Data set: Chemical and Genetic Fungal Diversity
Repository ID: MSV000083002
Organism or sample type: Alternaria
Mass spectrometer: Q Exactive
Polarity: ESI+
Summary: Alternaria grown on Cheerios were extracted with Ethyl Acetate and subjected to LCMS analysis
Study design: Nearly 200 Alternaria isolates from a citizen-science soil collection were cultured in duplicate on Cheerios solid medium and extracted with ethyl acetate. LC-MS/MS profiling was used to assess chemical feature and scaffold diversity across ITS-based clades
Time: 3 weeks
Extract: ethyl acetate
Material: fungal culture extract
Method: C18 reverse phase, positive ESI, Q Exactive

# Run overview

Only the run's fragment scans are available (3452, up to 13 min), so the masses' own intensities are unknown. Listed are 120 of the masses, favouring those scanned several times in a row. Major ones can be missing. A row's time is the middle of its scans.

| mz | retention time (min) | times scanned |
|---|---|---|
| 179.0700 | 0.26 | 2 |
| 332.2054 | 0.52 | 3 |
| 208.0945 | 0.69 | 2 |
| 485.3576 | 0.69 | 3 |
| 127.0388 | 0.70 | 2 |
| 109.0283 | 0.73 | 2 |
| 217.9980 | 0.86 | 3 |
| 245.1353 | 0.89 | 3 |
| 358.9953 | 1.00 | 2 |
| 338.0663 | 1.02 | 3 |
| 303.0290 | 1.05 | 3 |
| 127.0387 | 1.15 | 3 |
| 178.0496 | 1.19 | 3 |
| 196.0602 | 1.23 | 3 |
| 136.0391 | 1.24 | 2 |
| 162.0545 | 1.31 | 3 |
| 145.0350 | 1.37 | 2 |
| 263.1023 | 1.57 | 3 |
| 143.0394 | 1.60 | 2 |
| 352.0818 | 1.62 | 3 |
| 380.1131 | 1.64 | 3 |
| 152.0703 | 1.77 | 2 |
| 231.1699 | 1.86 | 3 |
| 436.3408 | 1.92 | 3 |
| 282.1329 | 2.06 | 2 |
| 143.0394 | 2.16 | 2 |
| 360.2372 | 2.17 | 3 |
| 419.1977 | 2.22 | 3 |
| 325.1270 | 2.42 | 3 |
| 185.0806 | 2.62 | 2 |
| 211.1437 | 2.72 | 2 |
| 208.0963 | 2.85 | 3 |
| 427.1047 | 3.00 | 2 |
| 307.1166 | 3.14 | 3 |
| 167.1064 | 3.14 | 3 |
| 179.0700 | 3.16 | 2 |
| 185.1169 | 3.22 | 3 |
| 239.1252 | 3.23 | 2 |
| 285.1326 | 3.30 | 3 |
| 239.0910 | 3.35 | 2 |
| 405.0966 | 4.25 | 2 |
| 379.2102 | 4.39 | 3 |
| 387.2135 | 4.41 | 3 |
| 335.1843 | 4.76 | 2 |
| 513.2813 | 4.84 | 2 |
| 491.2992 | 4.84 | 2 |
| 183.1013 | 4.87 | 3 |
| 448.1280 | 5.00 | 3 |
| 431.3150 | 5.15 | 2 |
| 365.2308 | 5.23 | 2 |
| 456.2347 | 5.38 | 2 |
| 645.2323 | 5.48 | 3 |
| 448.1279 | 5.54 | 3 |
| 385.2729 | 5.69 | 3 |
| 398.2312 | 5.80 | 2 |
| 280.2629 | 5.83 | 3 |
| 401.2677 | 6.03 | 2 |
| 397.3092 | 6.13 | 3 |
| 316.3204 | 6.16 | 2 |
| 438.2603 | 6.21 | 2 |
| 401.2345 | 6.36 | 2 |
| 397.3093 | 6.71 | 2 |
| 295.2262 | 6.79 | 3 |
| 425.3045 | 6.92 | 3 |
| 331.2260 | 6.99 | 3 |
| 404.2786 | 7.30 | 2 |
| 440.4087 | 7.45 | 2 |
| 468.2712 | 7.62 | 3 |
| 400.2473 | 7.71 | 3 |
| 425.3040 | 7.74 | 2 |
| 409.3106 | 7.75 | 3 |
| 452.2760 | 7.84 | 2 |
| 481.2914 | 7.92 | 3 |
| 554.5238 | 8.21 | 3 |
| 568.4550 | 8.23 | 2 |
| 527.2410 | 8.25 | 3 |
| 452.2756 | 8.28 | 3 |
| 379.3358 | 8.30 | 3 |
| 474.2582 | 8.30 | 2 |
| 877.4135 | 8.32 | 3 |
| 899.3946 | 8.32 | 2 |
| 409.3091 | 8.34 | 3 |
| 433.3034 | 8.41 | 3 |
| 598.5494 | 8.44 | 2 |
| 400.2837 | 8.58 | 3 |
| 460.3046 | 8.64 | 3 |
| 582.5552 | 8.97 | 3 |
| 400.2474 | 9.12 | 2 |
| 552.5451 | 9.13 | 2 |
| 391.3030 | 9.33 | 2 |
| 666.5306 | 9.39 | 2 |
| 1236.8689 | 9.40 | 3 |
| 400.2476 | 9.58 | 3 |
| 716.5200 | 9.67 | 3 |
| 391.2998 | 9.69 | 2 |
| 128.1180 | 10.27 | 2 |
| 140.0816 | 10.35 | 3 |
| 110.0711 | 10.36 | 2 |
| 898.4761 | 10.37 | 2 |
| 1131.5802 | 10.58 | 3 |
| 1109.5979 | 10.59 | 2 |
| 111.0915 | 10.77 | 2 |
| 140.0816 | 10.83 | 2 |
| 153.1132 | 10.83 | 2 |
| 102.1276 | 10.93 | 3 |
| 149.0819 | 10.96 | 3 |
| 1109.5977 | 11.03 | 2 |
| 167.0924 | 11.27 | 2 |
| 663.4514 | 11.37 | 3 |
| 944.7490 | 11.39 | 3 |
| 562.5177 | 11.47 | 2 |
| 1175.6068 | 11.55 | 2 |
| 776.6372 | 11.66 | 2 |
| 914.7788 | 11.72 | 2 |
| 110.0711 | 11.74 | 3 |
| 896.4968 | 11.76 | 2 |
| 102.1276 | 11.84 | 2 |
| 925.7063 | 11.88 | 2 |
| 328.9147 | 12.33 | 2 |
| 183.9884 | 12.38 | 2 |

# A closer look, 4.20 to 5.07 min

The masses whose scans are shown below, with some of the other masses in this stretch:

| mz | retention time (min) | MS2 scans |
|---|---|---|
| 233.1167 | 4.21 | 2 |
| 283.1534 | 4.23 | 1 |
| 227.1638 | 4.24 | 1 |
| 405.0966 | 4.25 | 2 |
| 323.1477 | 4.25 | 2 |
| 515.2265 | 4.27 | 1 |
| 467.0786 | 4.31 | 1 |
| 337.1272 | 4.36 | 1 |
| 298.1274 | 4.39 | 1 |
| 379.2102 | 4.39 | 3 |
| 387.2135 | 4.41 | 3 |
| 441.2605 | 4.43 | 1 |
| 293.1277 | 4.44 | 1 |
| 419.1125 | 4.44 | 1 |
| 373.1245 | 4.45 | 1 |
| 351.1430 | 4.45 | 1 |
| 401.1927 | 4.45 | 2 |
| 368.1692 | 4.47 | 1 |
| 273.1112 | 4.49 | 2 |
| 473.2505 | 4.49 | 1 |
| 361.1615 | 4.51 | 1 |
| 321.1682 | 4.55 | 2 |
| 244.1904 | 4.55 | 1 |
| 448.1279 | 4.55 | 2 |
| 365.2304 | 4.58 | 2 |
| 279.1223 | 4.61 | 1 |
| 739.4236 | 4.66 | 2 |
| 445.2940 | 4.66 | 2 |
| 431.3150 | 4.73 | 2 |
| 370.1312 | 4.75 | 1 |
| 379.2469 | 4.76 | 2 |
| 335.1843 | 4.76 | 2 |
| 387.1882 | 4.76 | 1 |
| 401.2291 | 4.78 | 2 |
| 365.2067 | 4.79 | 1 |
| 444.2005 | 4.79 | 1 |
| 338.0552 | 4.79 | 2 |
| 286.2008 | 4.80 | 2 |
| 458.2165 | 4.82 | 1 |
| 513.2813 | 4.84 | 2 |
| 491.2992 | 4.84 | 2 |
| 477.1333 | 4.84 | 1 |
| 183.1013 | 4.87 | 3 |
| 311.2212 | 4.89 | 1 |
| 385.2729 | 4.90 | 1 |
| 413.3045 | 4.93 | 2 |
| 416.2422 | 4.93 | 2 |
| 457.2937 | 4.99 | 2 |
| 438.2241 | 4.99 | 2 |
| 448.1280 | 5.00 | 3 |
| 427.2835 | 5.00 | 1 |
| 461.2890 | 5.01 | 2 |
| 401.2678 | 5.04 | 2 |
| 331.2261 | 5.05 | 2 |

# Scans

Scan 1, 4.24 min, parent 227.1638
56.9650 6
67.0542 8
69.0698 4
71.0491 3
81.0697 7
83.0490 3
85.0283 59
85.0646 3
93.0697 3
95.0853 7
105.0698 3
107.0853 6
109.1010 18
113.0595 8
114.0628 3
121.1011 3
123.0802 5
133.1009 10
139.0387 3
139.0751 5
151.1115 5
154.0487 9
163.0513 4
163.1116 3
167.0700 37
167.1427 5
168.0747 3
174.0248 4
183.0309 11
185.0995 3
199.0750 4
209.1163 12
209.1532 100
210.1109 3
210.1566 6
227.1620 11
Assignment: Composition C13H23O3+; not identified further. Confidence 0.97.

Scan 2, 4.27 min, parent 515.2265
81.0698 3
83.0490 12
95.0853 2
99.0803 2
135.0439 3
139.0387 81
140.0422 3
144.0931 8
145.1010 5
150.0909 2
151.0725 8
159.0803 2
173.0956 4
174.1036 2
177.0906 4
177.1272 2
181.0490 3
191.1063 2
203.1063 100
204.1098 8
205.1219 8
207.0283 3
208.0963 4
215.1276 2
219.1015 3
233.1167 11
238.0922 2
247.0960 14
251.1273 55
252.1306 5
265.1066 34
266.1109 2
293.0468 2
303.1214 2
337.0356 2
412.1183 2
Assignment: Peaks explained: 251.1273 C14H19O4+, 203.1063 C13H15O2+, 139.0387 C7H7O3+. Composition C28H35O9+; not identified further. Confidence 0.93.

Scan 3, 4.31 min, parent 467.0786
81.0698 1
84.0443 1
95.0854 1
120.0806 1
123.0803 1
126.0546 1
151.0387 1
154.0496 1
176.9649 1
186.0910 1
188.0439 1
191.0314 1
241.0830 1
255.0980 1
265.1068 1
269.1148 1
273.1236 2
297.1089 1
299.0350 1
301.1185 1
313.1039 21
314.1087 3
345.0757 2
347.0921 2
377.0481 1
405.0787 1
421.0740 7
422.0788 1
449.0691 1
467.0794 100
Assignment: Mass differences fit CH2O2 to 421.0740. Fragments with one fitting formula: 120.0806 C8H10N+, 84.0443 C4H6NO+.

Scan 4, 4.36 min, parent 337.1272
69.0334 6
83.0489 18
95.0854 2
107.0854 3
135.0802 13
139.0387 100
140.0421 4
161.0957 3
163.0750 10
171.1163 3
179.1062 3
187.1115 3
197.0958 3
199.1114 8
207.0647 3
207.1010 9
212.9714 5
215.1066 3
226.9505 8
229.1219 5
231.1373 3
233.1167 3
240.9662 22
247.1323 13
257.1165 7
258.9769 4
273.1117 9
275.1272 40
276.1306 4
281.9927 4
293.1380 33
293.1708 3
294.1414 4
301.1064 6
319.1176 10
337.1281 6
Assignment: Ion C17H21O7+, likely [M+H]+ of C17H20O7; structure open. Confidence 0.88.

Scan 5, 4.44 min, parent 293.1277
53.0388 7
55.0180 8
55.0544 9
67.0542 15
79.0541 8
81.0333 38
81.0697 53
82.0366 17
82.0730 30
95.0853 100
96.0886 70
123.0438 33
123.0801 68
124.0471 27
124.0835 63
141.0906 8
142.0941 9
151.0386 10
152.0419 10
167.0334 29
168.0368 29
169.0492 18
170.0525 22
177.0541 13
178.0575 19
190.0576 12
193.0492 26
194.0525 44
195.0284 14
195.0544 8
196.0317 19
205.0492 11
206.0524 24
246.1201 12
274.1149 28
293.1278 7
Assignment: Fragments with one fitting formula: 123.0801 C8H11O+, 123.0438 C7H7O2+, 95.0853 C7H11+, 81.0697 C6H9+, 81.0333 C5H5O+.

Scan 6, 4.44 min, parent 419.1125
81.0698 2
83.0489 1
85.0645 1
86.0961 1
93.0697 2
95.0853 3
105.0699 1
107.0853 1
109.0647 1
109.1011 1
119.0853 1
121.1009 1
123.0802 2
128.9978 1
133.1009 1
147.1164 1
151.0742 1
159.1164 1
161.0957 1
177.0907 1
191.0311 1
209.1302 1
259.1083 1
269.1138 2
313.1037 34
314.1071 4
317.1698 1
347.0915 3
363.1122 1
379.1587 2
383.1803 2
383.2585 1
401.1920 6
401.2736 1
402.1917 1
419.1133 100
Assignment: Ion C19H24NaO7S+, likely [M+Na]+ of C19H24O7S; structure open. Confidence 0.99. Likely class: Macrolides and analogues.
Possible structures for C19H24O7S [M+Na]+ (probability): CC1CCCC(SCCC(=O)O)CC(=O)c2c(O)cc(O)cc2CC(=O)O1 (in silico): 11%; COC(=O)CSC1CCCC(C)OC(=O)Cc2cc(O)cc(O)c2C(=O)C1 (in silico): 3%; something else: 86%

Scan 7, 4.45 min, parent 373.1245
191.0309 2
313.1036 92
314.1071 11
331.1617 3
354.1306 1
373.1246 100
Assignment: Ion C18H22NaO7+, likely [M+Na]+ of C18H22O7; structure open. Confidence 1.00.
Possible structures for C18H22O7 [M+Na]+ (probability): Alterchromanone A, CC(=O)OC(C)CCCC1CC(=O)c2c(CC(=O)O)cc(O)cc2O1: 9%; CC(=O)OC1CCCC(C)OC(=O)Cc2cc(O)cc(O)c2C(=O)C1 (in silico): 4%; something else: 87%

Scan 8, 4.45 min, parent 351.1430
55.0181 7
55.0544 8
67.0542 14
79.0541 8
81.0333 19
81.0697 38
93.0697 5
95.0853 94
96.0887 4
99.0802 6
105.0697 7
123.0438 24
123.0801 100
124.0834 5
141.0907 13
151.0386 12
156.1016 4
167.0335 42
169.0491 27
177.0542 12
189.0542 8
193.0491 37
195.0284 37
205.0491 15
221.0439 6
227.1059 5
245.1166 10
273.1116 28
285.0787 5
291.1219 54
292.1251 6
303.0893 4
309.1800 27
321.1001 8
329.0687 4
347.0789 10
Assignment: Comes out with scan 7, and the two masses fit one molecule, C18H22O7, as [M+Na]+ there and [M+H]+ here. So this ion is probably C18H23O7+.
Possible structures for C18H22O7 [M+H]+ (probability): Alterchromanone A, CC(=O)OC(C)CCCC1CC(=O)c2c(CC(=O)O)cc(O)cc2O1: 10%; CC(=O)OC1CCCC(C)OC(=O)Cc2cc(O)cc(O)c2C(=O)C1 (in silico): 8%; something else: 82%

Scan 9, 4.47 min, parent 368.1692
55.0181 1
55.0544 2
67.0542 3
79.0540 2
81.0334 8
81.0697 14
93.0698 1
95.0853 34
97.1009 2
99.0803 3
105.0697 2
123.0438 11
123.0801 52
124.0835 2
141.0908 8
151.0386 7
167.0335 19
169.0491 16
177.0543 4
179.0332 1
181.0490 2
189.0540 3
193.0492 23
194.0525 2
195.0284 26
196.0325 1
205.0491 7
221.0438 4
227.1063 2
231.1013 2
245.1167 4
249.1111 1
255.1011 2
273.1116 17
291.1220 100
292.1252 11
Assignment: Comes out with scan 7, and together they fit one molecule, C18H22O7, as [M+Na]+ there and [M+NH4]+ here. That would make the ion C18H26NO7+.
Possible structures for C18H22O7 [M+NH4]+ (probability): CC(=O)OC1CCCC(C)OC(=O)Cc2cc(O)cc(O)c2C(=O)C1 (in silico): 15%; Alterchromanone A, CC(=O)OC(C)CCCC1CC(=O)c2c(CC(=O)O)cc(O)cc2O1: 6%; something else: 79%

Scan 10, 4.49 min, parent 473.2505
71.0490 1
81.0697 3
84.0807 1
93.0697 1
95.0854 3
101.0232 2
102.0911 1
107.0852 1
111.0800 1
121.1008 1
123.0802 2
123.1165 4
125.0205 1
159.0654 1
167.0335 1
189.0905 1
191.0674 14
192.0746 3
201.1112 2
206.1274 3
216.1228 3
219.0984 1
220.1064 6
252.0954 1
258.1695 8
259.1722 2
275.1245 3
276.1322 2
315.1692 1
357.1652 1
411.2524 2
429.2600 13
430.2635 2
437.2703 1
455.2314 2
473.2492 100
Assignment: Ion C25H38NaO7+, likely [M+Na]+ of C25H38O7; structure open. Confidence 0.93.

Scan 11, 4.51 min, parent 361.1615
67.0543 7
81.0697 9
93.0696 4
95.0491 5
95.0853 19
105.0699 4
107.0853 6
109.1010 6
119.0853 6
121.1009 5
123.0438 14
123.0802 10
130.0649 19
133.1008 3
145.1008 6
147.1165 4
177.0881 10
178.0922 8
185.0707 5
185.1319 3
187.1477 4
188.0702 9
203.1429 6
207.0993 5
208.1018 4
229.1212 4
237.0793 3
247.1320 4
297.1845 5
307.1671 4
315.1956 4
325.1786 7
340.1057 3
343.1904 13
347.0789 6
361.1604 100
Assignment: Fragments with one fitting formula: 130.0649 C9H8N+, 123.0802 C8H11O+, 123.0438 C7H7O2+, 95.0853 C7H11+, 81.0697 C6H9+. Often a marker: 130.0649 (indole methylene); isomers are possible.

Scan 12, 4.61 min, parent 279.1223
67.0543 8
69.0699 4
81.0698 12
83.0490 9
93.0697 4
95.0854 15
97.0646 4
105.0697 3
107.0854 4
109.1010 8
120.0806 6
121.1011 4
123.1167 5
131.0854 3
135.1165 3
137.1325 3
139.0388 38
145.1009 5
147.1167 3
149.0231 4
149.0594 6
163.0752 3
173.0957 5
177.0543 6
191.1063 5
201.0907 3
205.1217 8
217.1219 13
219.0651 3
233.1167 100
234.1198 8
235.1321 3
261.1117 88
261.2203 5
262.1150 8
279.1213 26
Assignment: Assigned ions: 261.1117 C15H17O4+, 233.1167 C14H17O3+, 139.0388 C7H7O3+. Composition C15H19O5+; not identified further. Confidence 1.00.

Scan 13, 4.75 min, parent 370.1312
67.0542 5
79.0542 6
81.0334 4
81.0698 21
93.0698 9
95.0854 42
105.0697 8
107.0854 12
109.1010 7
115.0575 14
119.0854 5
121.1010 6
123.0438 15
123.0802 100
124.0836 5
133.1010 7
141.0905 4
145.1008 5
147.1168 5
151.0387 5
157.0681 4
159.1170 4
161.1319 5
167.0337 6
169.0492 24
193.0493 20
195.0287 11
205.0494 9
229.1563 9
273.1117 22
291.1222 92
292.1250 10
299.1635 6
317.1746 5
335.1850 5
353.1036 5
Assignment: Ion formula probably C17H24NO6S+. Confidence 0.84.

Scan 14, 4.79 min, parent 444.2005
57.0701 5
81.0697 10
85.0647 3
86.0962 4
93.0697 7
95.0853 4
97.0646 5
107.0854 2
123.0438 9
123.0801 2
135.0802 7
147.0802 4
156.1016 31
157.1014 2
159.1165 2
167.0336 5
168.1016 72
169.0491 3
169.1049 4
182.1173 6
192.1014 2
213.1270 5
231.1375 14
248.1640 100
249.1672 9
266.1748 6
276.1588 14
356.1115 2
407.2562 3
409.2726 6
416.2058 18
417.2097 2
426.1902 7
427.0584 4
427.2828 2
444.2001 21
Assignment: Assigned ions: 248.1640 C15H22NO2+, 168.1016 C9H14NO2+. Composition C24H30NO7+; not identified further. Confidence 0.94.

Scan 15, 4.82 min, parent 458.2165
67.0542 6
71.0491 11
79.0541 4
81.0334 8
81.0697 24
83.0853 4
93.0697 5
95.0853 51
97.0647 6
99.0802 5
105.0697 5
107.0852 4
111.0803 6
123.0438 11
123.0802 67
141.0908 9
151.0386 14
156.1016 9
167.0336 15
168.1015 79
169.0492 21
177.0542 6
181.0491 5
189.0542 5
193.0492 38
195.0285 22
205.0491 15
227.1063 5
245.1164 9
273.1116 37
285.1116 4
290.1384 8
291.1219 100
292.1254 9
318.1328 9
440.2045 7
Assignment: Composition C25H32NO7+; not identified further. Confidence 0.99.

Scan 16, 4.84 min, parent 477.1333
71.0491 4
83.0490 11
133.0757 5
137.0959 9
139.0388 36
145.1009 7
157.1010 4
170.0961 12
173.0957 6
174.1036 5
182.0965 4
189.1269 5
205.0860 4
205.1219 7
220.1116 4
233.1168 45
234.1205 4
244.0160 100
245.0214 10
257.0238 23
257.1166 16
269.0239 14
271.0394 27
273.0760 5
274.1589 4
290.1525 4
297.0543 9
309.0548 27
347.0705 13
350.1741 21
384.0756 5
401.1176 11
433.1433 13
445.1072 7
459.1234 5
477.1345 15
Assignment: Probably not a sample metabolite as such: calcium adduct ion, CaC18H31NO9S+. Confidence 0.53.

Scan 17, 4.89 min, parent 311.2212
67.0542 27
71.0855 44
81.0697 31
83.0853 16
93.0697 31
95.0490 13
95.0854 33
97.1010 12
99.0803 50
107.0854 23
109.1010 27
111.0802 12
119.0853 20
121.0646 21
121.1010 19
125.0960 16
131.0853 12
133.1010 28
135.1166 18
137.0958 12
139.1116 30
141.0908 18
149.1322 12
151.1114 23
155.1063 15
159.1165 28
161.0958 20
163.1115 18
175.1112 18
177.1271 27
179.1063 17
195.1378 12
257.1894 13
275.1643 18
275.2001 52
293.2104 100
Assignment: Composition C18H31O4+; not identified further. Confidence 1.00.

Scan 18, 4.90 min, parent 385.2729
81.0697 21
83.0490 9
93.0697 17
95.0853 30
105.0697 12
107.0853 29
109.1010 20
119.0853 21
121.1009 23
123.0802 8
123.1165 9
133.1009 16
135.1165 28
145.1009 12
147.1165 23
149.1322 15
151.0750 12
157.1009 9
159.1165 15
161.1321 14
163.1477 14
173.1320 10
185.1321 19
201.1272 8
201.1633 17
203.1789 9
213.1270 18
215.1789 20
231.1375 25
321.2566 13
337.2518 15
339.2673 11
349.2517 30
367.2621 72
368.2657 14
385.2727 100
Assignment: Composition C25H37O3+; not identified further. Confidence 1.00.

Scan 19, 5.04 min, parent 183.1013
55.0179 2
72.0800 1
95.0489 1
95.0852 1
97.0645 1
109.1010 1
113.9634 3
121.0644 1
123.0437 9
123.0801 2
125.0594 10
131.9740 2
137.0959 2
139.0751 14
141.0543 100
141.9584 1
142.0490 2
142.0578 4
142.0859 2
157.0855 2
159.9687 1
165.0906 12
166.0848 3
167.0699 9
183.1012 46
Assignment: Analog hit: 2-Methyl-5-(prop-1-en-2-yl)cyclohex-3-enone | C=C(C)C1C=CC(C)C(=O)C1 | [M+H]+ | delta +31.9898 | +O2. 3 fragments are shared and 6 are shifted. Formula C10H14O3, [M+H]+. Reads as two more oxygens. The link is tentative.

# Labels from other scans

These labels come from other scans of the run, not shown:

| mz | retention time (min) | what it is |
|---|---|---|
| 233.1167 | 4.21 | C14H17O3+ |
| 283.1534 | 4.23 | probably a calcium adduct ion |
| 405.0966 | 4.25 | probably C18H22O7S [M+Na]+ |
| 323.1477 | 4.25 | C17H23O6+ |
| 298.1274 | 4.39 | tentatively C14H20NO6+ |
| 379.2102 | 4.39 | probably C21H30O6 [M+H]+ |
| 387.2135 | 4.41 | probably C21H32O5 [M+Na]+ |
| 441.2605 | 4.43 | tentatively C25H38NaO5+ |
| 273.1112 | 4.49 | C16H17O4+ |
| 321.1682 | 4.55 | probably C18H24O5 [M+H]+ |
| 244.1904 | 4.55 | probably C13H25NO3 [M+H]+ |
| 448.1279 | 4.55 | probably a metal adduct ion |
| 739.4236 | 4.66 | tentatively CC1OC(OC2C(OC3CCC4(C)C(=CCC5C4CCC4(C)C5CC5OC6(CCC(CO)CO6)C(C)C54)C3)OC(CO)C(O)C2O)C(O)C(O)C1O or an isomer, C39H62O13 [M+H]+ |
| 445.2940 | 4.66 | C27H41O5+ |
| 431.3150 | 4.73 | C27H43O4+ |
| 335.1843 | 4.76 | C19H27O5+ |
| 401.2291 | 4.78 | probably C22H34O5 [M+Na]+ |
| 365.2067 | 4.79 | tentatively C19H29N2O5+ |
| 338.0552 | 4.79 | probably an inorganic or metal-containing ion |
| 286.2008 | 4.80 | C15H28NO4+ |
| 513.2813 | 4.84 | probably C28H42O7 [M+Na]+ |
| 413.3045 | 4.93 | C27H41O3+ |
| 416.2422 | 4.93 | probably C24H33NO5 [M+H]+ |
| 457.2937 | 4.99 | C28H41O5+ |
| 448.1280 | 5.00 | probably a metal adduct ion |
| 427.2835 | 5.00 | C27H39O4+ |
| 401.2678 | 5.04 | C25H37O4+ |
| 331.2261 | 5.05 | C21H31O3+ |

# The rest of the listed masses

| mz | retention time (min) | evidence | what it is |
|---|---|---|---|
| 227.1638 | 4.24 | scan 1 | C13H23O3+ |
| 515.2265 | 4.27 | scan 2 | C28H35O9+ |
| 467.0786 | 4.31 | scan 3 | unlabelled |
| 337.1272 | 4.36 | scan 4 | probably C17H20O7 [M+H]+ |
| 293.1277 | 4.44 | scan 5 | unlabelled |
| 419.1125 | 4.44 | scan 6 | probably C19H24O7S [M+Na]+ |
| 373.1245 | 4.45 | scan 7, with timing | probably [M+Na]+ of the molecule that gives 351.1430 (C18H22O7) |
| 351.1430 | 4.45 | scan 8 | probably C18H22O7 [M+H]+ |
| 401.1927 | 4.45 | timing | probably [M+Na]+ of the molecule that gives 379.2102 (C21H30O6) |
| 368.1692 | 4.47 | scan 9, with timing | probably [M+NH4]+ of the molecule that gives 351.1430 (C18H22O7) |
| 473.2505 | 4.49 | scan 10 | probably C25H38O7 [M+Na]+ |
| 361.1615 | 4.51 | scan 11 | unlabelled |
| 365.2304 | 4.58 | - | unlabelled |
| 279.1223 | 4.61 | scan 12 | C15H19O5+ |
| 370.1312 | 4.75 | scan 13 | tentatively C17H24NO6S+ |
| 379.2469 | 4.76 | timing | probably [M+H]+ of the molecule that gives 401.2291 (C22H34O5) |
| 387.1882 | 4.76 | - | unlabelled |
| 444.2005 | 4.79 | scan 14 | C24H30NO7+ |
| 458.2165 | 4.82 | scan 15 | C25H32NO7+ |
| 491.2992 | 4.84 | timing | probably [M+H]+ of the molecule that gives 513.2813 (C28H42O7) |
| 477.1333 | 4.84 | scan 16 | probably a calcium adduct ion |
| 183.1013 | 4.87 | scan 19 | probably C10H14O3 [M+H]+ |
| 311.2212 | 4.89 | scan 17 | C18H31O4+ |
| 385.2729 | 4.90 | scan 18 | C25H37O3+ |
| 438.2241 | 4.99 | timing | probably [M+Na]+ of the molecule that gives 416.2422 (C24H33NO5) |
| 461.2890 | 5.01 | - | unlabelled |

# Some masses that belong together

- At 4.39 min, 2 masses probably come from one molecule, C21H30O6: 379.2102 [M+H]+ and 401.1927 [M+Na]+.
- At 4.45 min, 3 masses probably come from one molecule, C18H22O7: 351.1430 [M+H]+, 373.1245 [M+Na]+ and 368.1692 [M+NH4]+.
- At 4.78 min, 2 masses probably come from one molecule, C22H34O5: 401.2291 [M+Na]+ and 379.2469 [M+H]+.
- At 4.84 min, 2 masses probably come from one molecule, C28H42O7: 513.2813 [M+Na]+ and 491.2992 [M+H]+.
- At 4.93 min, 2 masses probably come from one molecule, C24H33NO5: 416.2422 [M+H]+ and 438.2241 [M+Na]+.